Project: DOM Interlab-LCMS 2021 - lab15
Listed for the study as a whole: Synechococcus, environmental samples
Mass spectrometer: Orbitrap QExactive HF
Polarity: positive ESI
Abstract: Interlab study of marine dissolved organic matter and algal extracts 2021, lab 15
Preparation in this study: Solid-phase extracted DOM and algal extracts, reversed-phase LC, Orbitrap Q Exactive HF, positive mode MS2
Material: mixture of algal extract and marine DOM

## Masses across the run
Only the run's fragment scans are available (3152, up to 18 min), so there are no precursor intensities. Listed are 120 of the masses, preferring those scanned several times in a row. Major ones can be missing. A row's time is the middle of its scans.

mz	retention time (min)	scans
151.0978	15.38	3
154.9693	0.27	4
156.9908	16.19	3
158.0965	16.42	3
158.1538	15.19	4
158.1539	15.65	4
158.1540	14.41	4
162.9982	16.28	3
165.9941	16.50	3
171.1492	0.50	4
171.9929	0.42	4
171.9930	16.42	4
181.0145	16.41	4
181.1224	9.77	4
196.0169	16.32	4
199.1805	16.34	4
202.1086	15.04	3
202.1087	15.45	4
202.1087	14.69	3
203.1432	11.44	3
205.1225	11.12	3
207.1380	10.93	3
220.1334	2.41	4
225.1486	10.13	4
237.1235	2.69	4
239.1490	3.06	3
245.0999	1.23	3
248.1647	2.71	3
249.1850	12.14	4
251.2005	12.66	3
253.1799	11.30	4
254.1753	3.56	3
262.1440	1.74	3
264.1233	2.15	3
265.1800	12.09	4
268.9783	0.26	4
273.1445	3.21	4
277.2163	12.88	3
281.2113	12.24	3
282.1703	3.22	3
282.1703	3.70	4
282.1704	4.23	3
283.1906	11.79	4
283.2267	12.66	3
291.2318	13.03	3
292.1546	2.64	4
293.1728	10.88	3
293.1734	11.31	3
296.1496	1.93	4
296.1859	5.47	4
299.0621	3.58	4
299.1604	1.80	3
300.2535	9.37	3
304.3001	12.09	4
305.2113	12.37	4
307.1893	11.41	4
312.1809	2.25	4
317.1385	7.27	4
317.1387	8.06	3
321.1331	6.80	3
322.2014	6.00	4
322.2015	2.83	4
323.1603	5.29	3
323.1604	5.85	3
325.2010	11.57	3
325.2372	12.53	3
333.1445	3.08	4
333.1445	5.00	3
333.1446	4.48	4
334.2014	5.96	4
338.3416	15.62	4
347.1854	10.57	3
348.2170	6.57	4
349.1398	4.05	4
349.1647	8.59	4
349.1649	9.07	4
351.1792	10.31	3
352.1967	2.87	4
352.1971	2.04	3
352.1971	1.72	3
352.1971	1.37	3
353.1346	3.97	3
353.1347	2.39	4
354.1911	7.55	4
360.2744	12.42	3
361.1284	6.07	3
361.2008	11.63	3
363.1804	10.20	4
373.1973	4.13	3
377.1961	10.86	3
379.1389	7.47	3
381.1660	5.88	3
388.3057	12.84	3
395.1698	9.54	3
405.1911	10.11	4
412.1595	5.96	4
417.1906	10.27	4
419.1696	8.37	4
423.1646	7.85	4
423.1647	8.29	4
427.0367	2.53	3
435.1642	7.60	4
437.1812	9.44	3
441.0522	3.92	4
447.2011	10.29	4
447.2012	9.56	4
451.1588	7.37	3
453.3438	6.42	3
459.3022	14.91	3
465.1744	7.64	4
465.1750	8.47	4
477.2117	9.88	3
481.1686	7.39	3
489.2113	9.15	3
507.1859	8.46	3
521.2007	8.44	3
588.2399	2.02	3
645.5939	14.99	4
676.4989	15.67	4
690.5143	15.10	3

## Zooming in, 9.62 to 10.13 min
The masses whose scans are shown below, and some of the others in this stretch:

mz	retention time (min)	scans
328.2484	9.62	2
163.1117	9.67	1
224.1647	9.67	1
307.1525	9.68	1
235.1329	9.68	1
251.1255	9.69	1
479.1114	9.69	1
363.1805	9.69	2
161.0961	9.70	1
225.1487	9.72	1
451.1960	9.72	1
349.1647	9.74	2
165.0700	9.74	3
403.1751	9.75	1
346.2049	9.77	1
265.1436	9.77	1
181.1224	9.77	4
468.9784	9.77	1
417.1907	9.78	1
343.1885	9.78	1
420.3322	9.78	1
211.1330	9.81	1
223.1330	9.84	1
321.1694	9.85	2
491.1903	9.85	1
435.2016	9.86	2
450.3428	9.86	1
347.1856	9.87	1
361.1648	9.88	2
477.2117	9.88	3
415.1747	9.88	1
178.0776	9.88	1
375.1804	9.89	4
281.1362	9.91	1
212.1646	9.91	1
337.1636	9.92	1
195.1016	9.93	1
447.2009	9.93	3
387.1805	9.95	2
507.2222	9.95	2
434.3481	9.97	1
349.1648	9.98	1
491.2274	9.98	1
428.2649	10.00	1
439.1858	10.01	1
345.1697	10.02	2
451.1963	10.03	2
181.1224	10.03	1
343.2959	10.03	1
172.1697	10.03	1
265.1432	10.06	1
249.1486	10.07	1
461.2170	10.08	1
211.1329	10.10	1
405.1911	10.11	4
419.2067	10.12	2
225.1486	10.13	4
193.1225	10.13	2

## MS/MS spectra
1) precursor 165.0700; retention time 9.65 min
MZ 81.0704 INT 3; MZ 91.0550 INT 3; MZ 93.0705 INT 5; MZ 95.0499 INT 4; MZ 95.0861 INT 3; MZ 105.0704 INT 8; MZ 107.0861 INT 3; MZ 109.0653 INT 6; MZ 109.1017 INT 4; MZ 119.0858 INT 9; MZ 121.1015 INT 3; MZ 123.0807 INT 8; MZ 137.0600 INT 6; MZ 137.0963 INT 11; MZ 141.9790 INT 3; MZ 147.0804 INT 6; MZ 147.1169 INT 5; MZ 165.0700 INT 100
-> No formula scored well. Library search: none.

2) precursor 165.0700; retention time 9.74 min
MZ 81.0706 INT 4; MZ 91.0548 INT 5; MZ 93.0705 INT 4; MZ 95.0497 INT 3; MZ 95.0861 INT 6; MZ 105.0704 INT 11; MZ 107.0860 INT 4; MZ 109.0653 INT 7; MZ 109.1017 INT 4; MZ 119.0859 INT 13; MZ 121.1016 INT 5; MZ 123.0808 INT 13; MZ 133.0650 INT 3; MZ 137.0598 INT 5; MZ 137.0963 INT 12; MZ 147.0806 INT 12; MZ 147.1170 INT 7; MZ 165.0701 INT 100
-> Fragments with one fitting formula: 91.0548 C7H7+. Often a marker: 91.0548 (benzyl or tropylium); isomers are possible. No formula scored well. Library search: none.

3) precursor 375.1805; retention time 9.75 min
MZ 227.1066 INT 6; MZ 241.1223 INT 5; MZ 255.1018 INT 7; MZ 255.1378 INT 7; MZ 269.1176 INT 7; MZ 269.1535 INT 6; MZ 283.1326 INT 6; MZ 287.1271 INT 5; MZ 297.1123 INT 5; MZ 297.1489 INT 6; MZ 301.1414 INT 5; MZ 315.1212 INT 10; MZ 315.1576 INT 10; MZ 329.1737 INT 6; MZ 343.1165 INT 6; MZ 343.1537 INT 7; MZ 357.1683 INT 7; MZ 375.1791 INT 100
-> Likely formula C21H26O6 ([M+H]+, ion C21H27O6+).
Annotated peaks:
  227.1066 C15H15O2+ (C6H12O4 lost)
  241.1223 C16H17O2+ (C5H10O4 lost)
  255.1018 C16H15O3+ (C5H12O3 lost)
  255.1378 C17H19O2+ (C4H8O4 lost)
  269.1176 C17H17O3+ (C4H10O3 lost)
  269.1535 C18H21O2+ (C3H6O4 lost)
  283.1326 C18H19O3+ (C3H8O3 lost)
  297.1123 C18H17O4+
  297.1489 C19H21O3+ (C2H6O3 lost)
  375.1791 precursor

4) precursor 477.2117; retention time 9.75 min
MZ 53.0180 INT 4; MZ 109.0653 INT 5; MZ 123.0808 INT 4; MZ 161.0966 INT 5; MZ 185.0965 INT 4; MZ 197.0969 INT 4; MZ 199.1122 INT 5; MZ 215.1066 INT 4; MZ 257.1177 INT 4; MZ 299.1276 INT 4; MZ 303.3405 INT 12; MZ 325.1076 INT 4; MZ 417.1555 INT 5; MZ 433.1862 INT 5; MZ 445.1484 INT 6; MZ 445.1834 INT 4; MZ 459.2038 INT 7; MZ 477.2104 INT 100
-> Tentative composition C25H33O9+.
Annotated peaks:
  109.0653 C7H9O+
  123.0808 C8H11O+
  161.0966 C11H13O+
  185.0965 C13H13O+
  197.0969 C14H13O+
  199.1122 C14H15O+
  215.1066 C14H15O2+
  257.1177 C16H17O3+
  299.1276 C18H19O4+ (C7H14O5 lost)
  417.1555 C22H25O8+ (C3H8O lost)
  433.1862 C23H29O8+ (C2H4O lost)
  459.2038 C25H31O8+ (H2O lost)
  477.2104 precursor

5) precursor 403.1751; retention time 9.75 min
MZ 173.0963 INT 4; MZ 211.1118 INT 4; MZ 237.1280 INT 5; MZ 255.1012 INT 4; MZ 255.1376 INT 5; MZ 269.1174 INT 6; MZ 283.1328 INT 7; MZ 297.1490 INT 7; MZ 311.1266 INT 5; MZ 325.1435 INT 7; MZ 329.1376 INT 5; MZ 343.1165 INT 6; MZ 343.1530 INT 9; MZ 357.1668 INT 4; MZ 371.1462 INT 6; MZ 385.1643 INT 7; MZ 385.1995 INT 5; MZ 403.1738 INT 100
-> Composition C22H27O7+; not identified further.
Annotated peaks:
  173.0963 C12H13O+
  211.1118 C15H15O+ (C7H12O6 lost)
  237.1280 C17H17O+ (C5H10O6 lost)
  255.1012 C16H15O3+ (C6H12O4 lost)
  255.1376 C17H19O2+ (C5H8O5 lost)
  269.1174 C17H17O3+ (C5H10O4 lost)
  283.1328 C18H19O3+ (C4H8O4 lost)
  297.1490 C19H21O3+ (C3H6O4 lost)
  325.1435 C20H21O4+ (C2H6O3 lost)
  403.1738 precursor
Structure candidates for C22H26O7 [M+H]+, most likely first:
  C=C(C)C1CC(=O)C2(C(=O)OC)C(OC)C(=O)C3=C(C)CC4OC(=O)C(C34)C2C1: 0.05
  COC(=O)C1=CCCC2C1C(C(=O)OC)CC(C)C21CC(c2ccoc2)OC1=O: 0.04
  COC(=O)C1=CCCC2C1(C(=O)OC)CCC(C)C21CC(c2ccco2)OC1=O: 0.03
  COC(=O)C1=CCCC2C1(C(=O)OC)CCC(C)C21CC(c2ccoc2)OC1=O: 0.03
  none of these: 0.85

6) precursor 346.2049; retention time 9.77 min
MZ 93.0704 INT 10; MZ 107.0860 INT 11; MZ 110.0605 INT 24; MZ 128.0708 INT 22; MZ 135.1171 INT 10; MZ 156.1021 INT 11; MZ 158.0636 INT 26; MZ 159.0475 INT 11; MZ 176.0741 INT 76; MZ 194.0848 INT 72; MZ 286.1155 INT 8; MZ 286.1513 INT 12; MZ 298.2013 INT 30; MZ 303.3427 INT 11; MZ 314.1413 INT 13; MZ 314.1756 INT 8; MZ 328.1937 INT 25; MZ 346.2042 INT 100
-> Best formula C17H31NO4S as [M+H]+; not identified further.
Annotated peaks:
  93.0704 C7H9+
  107.0860 C8H11+
  110.0605 C6H8NO+
  128.0708 C6H10NO2+
  135.1171 C10H15+
  156.1021 C8H14NO2+ (C9H18O2S lost)
  158.0636 C7H12NOS+ (C10H20O3 lost)
  159.0475 C7H11O2S+ (C10H21NO2 lost)
  176.0741 C7H14NO2S+ (C10H18O2 lost)
  194.0848 C7H16NO3S+ (C10H16O lost)
  298.2013 C16H28NO4+ (CH4S lost)
  346.2042 precursor

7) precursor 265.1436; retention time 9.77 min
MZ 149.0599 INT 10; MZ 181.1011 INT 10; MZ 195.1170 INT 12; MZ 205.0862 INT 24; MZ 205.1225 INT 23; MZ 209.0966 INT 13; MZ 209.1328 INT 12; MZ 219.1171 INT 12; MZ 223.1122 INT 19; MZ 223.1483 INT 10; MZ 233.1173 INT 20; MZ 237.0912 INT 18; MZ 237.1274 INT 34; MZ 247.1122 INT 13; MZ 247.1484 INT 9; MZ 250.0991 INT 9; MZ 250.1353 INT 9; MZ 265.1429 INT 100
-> Tentative composition C15H21O4+.

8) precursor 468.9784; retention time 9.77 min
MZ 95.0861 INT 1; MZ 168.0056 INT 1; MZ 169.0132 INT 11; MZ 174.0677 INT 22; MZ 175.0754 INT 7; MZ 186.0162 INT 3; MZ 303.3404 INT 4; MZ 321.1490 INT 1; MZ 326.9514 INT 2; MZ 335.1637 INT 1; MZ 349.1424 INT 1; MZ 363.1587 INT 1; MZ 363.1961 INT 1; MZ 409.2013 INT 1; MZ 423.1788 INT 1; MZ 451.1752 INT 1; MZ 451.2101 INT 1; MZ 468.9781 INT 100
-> Fragments with one fitting formula: 169.0132 C7H5O5+, 95.0861 C7H11+. No formula scored well. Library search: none.

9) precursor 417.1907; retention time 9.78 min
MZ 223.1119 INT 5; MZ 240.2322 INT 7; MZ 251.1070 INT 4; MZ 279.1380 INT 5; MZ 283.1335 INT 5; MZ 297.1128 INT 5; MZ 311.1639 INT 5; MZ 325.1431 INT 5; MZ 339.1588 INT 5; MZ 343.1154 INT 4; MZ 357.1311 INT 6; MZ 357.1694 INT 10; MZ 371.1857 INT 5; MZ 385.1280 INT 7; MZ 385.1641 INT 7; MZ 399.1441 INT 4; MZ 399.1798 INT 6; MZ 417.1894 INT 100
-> Likely formula C23H28O7 ([M+H]+, ion C23H29O7+).
Annotated peaks:
  223.1119 C16H15O+ (C7H14O6 lost)
  251.1070 C17H15O2+ (C6H14O5 lost)
  279.1380 C19H19O2+ (C4H10O5 lost)
  283.1335 C18H19O3+ (C5H10O4 lost)
  297.1128 C18H17O4+ (C5H12O3 lost)
  311.1639 C20H23O3+ (C3H6O4 lost)
  357.1694 C21H25O5+ (C2H4O2 lost)
  371.1857 C22H27O5+ (CH2O2 lost)
  417.1894 precursor

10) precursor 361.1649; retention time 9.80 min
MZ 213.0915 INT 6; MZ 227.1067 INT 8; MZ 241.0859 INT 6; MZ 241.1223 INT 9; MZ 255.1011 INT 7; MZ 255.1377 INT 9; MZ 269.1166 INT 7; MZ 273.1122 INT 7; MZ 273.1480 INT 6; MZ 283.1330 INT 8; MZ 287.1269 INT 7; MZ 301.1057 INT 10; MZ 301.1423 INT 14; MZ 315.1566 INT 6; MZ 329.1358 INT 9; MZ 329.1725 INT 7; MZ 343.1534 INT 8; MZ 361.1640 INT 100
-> Likely formula C20H24O6 ([M+H]+, ion C20H25O6+).
Annotated peaks:
  213.0915 C14H13O2+ (C6H12O4 lost)
  227.1067 C15H15O2+ (C5H10O4 lost)
  241.0859 C15H13O3+ (C5H12O3 lost)
  241.1223 C16H17O2+ (C4H8O4 lost)
  255.1377 C17H19O2+ (C3H6O4 lost)
  273.1122 C16H17O4+ (C4H8O2 lost)
  283.1330 C18H19O3+ (C2H6O3 lost)
  361.1640 precursor

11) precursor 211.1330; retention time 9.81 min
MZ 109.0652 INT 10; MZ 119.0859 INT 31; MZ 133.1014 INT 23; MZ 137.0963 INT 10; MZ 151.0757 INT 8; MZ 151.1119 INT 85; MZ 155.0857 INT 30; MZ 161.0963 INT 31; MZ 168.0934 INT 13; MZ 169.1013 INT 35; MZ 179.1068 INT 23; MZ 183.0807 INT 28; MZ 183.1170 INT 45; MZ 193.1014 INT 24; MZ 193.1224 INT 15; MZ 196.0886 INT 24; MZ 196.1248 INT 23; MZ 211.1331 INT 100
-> Likely formula C12H18O3 ([M+H]+, ion C12H19O3+). A better scan would help confirm this.
Annotated peaks:
  109.0652 C7H9O+ (C5H10O2 lost)
  119.0859 C9H11+ (C3H8O3 lost)
  133.1014 C10H13+ (C2H6O3 lost)
  137.0963 C9H13O+ (C3H6O2 lost)
  151.0757 C9H11O2+ (C3H8O lost)
  151.1119 C10H15O+ (C2H4O2 lost)
  161.0963 C11H13O+
  179.1068 C11H15O2+ (CH4O lost)
  193.1224 C12H17O2+ (H2O lost)
  211.1331 precursor

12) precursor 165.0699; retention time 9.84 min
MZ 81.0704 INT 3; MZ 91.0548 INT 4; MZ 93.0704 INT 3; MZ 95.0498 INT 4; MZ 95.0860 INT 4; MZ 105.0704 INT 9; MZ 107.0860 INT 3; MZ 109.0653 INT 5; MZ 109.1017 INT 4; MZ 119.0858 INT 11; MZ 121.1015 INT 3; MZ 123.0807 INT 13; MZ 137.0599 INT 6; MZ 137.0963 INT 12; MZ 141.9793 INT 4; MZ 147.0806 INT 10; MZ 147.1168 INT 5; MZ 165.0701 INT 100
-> Tentative composition C13H9+. May be an in-source fragment.

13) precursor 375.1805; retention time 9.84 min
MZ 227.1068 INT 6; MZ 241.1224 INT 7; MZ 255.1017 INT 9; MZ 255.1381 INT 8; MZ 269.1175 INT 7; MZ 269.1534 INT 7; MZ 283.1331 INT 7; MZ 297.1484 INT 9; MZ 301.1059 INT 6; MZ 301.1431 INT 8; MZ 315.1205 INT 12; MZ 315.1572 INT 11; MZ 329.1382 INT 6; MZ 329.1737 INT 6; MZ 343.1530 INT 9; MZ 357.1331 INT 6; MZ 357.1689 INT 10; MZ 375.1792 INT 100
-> Likely formula C21H26O6 ([M+H]+, ion C21H27O6+).
Annotated peaks:
  227.1068 C15H15O2+ (C6H12O4 lost)
  241.1224 C16H17O2+ (C5H10O4 lost)
  255.1017 C16H15O3+ (C5H12O3 lost)
  255.1381 C17H19O2+ (C4H8O4 lost)
  269.1175 C17H17O3+ (C4H10O3 lost)
  269.1534 C18H21O2+ (C3H6O4 lost)
  283.1331 C18H19O3+ (C3H8O3 lost)
  297.1484 C19H21O3+ (C2H6O3 lost)
  329.1382 C19H21O5+ (C2H6O lost)
  375.1792 precursor

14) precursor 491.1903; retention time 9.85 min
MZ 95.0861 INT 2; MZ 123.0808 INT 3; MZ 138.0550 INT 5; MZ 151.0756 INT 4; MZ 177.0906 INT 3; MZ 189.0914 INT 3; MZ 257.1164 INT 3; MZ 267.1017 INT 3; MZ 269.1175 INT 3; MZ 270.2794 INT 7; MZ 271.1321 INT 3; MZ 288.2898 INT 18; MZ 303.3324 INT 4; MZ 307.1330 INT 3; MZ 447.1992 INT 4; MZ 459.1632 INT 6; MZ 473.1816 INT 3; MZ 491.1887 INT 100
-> Neutral losses: H2O to 473.1816. Fragments with one fitting formula: 138.0550 C7H8NO2+, 123.0808 C8H11O+, 95.0861 C7H11+. No formula scored well. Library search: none.

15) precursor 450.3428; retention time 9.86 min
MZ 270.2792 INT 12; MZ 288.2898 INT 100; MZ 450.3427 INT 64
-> Likely formula C23H47NO7 ([M+H]+, ion C23H48NO7+).
Annotated peaks:
  270.2792 C17H36NO+ (C6H12O6 lost)
  288.2898 C17H38NO2+ (C6H10O5 lost)
  450.3427 precursor

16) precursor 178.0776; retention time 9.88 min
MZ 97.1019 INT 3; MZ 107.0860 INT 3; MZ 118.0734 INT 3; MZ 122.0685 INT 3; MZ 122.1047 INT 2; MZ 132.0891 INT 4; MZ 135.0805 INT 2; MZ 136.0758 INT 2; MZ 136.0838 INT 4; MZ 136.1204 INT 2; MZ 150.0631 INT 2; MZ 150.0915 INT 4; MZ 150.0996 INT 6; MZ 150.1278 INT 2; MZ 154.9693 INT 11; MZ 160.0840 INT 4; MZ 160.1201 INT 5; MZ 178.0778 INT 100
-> No formula scored well. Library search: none.

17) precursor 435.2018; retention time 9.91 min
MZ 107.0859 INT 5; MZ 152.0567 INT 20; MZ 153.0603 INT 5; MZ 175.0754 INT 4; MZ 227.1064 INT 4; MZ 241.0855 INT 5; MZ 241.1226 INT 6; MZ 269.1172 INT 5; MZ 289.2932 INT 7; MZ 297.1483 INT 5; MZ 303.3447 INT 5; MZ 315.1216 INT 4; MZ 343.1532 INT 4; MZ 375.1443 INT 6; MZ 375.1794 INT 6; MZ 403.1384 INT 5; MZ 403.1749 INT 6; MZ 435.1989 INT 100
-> Fragments with one fitting formula: 107.0859 C8H11+. No formula scored well. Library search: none.

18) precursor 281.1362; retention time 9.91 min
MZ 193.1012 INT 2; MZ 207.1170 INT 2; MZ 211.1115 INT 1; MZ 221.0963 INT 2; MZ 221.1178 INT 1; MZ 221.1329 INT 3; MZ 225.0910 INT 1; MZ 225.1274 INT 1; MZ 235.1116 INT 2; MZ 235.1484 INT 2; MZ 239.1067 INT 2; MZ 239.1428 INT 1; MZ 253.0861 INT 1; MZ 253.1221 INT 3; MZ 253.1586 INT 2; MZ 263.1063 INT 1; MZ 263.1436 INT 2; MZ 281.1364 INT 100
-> No formula scored well. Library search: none.

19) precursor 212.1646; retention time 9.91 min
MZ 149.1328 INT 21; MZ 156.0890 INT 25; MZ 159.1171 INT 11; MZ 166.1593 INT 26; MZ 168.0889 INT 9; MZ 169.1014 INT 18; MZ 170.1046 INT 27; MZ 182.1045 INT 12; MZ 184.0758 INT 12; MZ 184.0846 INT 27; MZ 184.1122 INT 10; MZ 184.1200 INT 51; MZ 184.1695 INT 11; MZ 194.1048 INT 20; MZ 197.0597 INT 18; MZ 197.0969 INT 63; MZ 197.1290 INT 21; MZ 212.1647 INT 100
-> Tentative composition C12H22NO2+.

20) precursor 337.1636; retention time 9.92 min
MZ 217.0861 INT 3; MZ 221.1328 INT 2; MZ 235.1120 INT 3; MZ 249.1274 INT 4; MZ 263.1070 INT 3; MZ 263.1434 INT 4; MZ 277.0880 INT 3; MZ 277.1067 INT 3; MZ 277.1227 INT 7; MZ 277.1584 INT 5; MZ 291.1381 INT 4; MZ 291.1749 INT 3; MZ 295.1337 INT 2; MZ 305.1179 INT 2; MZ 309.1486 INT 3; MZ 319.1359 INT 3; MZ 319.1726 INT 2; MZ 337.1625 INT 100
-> No formula scored well. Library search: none.

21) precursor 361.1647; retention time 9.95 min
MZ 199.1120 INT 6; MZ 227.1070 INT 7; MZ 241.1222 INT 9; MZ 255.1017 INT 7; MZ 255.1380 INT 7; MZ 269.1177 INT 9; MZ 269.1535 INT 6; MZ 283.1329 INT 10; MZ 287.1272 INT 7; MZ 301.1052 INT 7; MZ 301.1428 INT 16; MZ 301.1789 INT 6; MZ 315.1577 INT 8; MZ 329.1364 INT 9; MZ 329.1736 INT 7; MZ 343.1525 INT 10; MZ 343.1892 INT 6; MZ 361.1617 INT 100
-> Neutral losses: C6H10O5 to 199.1120. No formula scored well. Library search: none.

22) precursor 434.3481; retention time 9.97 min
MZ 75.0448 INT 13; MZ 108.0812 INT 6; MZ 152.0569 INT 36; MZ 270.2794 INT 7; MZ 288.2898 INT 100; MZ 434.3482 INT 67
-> Composition C23H48NO6+; not identified further. A better scan would help confirm this.
Annotated peaks:
  75.0448 C3H7O2+
  108.0812 C7H10N+
  270.2794 C17H36NO+ (C6H12O5 lost)
  288.2898 C17H38NO2+ (C6H10O4 lost)
  434.3482 precursor

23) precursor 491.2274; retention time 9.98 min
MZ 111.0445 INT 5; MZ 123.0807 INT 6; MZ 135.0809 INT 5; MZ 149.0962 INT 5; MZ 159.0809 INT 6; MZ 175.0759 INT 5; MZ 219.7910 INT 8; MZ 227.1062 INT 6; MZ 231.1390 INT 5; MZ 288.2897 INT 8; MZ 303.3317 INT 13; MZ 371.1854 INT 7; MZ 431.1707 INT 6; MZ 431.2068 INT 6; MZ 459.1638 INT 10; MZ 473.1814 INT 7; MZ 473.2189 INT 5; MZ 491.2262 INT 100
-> Tentative composition C26H35O9+.
Annotated peaks:
  111.0445 C6H7O2+
  123.0807 C8H11O+
  135.0809 C9H11O+
  149.0962 C10H13O+
  159.0809 C11H11O+
  175.0759 C11H11O2+
  227.1062 C15H15O2+
  231.1390 C15H19O2+
  371.1854 C22H27O5+ (C4H8O4 lost)
  431.1707 C23H27O8+ (C3H8O lost)
  431.2068 C24H31O7+ (C2H4O2 lost)
  473.2189 C26H33O8+ (H2O lost)
  491.2262 precursor

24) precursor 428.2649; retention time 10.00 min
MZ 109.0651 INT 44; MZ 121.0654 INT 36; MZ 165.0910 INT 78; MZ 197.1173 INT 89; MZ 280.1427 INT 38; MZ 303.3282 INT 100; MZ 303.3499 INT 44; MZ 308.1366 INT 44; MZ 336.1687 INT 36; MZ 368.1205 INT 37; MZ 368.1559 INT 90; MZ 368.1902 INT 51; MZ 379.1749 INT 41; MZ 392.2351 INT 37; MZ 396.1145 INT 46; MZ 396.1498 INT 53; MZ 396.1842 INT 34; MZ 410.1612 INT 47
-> Tentative composition C22H38NO7+. A better scan would help confirm this.

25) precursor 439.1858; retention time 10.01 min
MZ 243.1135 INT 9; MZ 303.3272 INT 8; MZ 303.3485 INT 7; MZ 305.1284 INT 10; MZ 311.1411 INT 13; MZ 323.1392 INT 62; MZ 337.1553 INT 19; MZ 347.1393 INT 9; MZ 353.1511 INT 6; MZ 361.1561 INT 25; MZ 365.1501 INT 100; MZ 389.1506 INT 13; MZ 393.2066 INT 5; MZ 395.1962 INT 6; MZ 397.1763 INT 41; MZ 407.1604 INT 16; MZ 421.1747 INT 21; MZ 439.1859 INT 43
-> Likely formula C24H26N2O6 ([M+H]+, ion C24H27N2O6+).
Annotated peaks:
  243.1135 C14H15N2O2+ (C10H12O4 lost)
  305.1284 C19H17N2O2+ (C5H10O4 lost)
  323.1392 C19H19N2O3+ (C5H8O3 lost)
  337.1553 C20H21N2O3+ (C4H6O3 lost)
  347.1393 C21H19N2O3+ (C3H8O3 lost)
  353.1511 C20H21N2O4+ (C4H6O2 lost)
  361.1561 C22H21N2O3+ (C2H6O3 lost)
  365.1501 C21H21N2O4+ (C3H6O2 lost)
  389.1506 C23H21N2O4+
  397.1763 C22H25N2O5+ (C2H2O lost)
  407.1604 C23H23N2O5+ (CH4O lost)
  439.1859 precursor

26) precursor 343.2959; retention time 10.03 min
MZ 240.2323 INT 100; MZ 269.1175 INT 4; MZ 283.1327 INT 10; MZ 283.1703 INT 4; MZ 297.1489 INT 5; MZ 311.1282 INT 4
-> Tentative composition C19H39N2O3+. A better scan would help confirm this.
Annotated peaks:
  240.2323 C15H30NO+ (C4H9NO2 lost)

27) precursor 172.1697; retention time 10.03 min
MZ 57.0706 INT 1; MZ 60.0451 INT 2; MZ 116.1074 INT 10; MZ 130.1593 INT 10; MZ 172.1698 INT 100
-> [M+H]+ of C10H21NO, probably N,N-Dibutylacetamide, CCCCN(CCCC)C(C)=O.
Annotated peaks:
  57.0706 C4H9+ (C6H13NO lost)
  60.0451 C2H6NO+ (C8H16 lost)
  116.1074 C6H14NO+ (C4H8 lost)
  130.1593 C8H20N+ (C2H2O lost)
  172.1698 precursor
Structure candidates for C10H21NO [M+H]+, most likely first:
  N,N-Dibutylacetamide, CCCCN(CCCC)C(C)=O: 0.71
  none of these: 0.29

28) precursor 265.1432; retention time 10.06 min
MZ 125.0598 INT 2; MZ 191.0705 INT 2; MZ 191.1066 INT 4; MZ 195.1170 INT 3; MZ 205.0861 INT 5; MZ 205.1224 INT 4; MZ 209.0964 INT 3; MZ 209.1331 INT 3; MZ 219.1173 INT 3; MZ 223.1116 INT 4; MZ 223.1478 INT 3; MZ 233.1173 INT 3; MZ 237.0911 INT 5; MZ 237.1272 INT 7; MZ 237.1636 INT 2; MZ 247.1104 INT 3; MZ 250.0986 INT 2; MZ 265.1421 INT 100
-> Neutral losses: CH4O to 233.1173, C2H4O2 to 205.1224. Fragments with one fitting formula: 125.0598 C7H9O2+. No formula scored well. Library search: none.

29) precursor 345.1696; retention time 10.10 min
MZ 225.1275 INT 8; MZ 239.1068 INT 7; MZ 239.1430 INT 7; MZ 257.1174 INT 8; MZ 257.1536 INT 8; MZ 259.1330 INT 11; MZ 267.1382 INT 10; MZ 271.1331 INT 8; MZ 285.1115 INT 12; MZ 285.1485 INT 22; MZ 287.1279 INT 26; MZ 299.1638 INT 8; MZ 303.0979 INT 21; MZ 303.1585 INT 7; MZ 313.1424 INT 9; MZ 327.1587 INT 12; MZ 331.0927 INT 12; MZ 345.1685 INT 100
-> Composition C20H25O5+; not identified further.
Annotated peaks:
  225.1275 C16H17O+ (C4H8O4 lost)
  239.1068 C16H15O2+ (C4H10O3 lost)
  239.1430 C17H19O+ (C3H6O4 lost)
  257.1174 C16H17O3+ (C4H8O2 lost)
  257.1536 C17H21O2+ (C3H4O3 lost)
  259.1330 C16H19O3+ (C4H6O2 lost)
  267.1382 C18H19O2+ (C2H6O3 lost)
  271.1331 C17H19O3+ (C3H6O2 lost)
  285.1485 C18H21O3+ (C2H4O2 lost)
  287.1279 C17H19O4+ (C3H6O lost)
  345.1685 precursor

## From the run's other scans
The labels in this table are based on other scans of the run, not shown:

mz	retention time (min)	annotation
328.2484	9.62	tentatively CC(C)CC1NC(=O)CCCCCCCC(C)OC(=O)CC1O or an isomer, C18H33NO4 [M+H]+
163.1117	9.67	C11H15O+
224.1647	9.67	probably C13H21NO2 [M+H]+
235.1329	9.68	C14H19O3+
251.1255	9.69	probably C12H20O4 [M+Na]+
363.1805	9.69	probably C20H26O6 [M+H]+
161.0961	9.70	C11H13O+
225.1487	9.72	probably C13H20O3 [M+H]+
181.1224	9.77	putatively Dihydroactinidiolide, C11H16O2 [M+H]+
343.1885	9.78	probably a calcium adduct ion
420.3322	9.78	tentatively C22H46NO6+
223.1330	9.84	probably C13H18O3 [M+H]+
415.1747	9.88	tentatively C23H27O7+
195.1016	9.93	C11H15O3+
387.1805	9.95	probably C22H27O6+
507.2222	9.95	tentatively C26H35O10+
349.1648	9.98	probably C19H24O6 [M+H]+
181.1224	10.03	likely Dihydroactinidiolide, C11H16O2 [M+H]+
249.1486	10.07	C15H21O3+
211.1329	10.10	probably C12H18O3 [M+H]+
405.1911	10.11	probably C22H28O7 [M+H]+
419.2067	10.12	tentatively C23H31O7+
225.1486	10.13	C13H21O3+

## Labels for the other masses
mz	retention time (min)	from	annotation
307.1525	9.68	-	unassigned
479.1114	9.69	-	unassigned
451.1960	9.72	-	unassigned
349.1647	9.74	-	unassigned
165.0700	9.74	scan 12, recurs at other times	tentatively C13H9+ (perhaps background, or a peak's tail)
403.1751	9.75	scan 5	C22H27O7+
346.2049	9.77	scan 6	probably C17H31NO4S [M+H]+
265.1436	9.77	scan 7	tentatively C15H21O4+
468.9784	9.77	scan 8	unassigned
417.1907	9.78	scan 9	probably C23H28O7 [M+H]+
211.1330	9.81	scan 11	probably C12H18O3 [M+H]+
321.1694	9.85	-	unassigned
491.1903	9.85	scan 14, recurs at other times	unassigned (perhaps background, or a peak's tail)
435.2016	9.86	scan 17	unassigned
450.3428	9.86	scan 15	probably C23H47NO7 [M+H]+
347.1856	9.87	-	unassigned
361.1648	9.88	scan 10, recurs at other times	probably C20H24O6 [M+H]+ (perhaps background, or a peak's tail)
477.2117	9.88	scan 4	tentatively C25H33O9+
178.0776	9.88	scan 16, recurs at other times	unassigned (perhaps background, or a peak's tail)
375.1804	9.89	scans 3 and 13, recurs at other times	probably C21H26O6 [M+H]+ (perhaps background, or a peak's tail)
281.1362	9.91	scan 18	unassigned
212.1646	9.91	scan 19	tentatively C12H22NO2+
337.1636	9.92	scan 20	unassigned
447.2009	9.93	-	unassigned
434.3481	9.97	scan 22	probably C23H48NO6+
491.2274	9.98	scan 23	tentatively C26H35O9+
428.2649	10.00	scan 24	tentatively C22H38NO7+
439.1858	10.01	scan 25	probably C24H26N2O6 [M+H]+
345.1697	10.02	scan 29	C20H25O5+
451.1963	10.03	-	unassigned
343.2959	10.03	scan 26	tentatively C19H39N2O3+
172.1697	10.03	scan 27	likely N,N-Dibutylacetamide, C10H21NO [M+H]+, usually a lab contaminant
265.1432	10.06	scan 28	unassigned
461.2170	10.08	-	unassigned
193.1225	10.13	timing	probably [M+H-H2O]+ of the molecule that gives 211.1329 (C12H18O3)

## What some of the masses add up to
- At 10.10 min, 2 masses probably come from one molecule, C12H18O3: 211.1329 [M+H]+ and 193.1225 [M+H-H2O]+.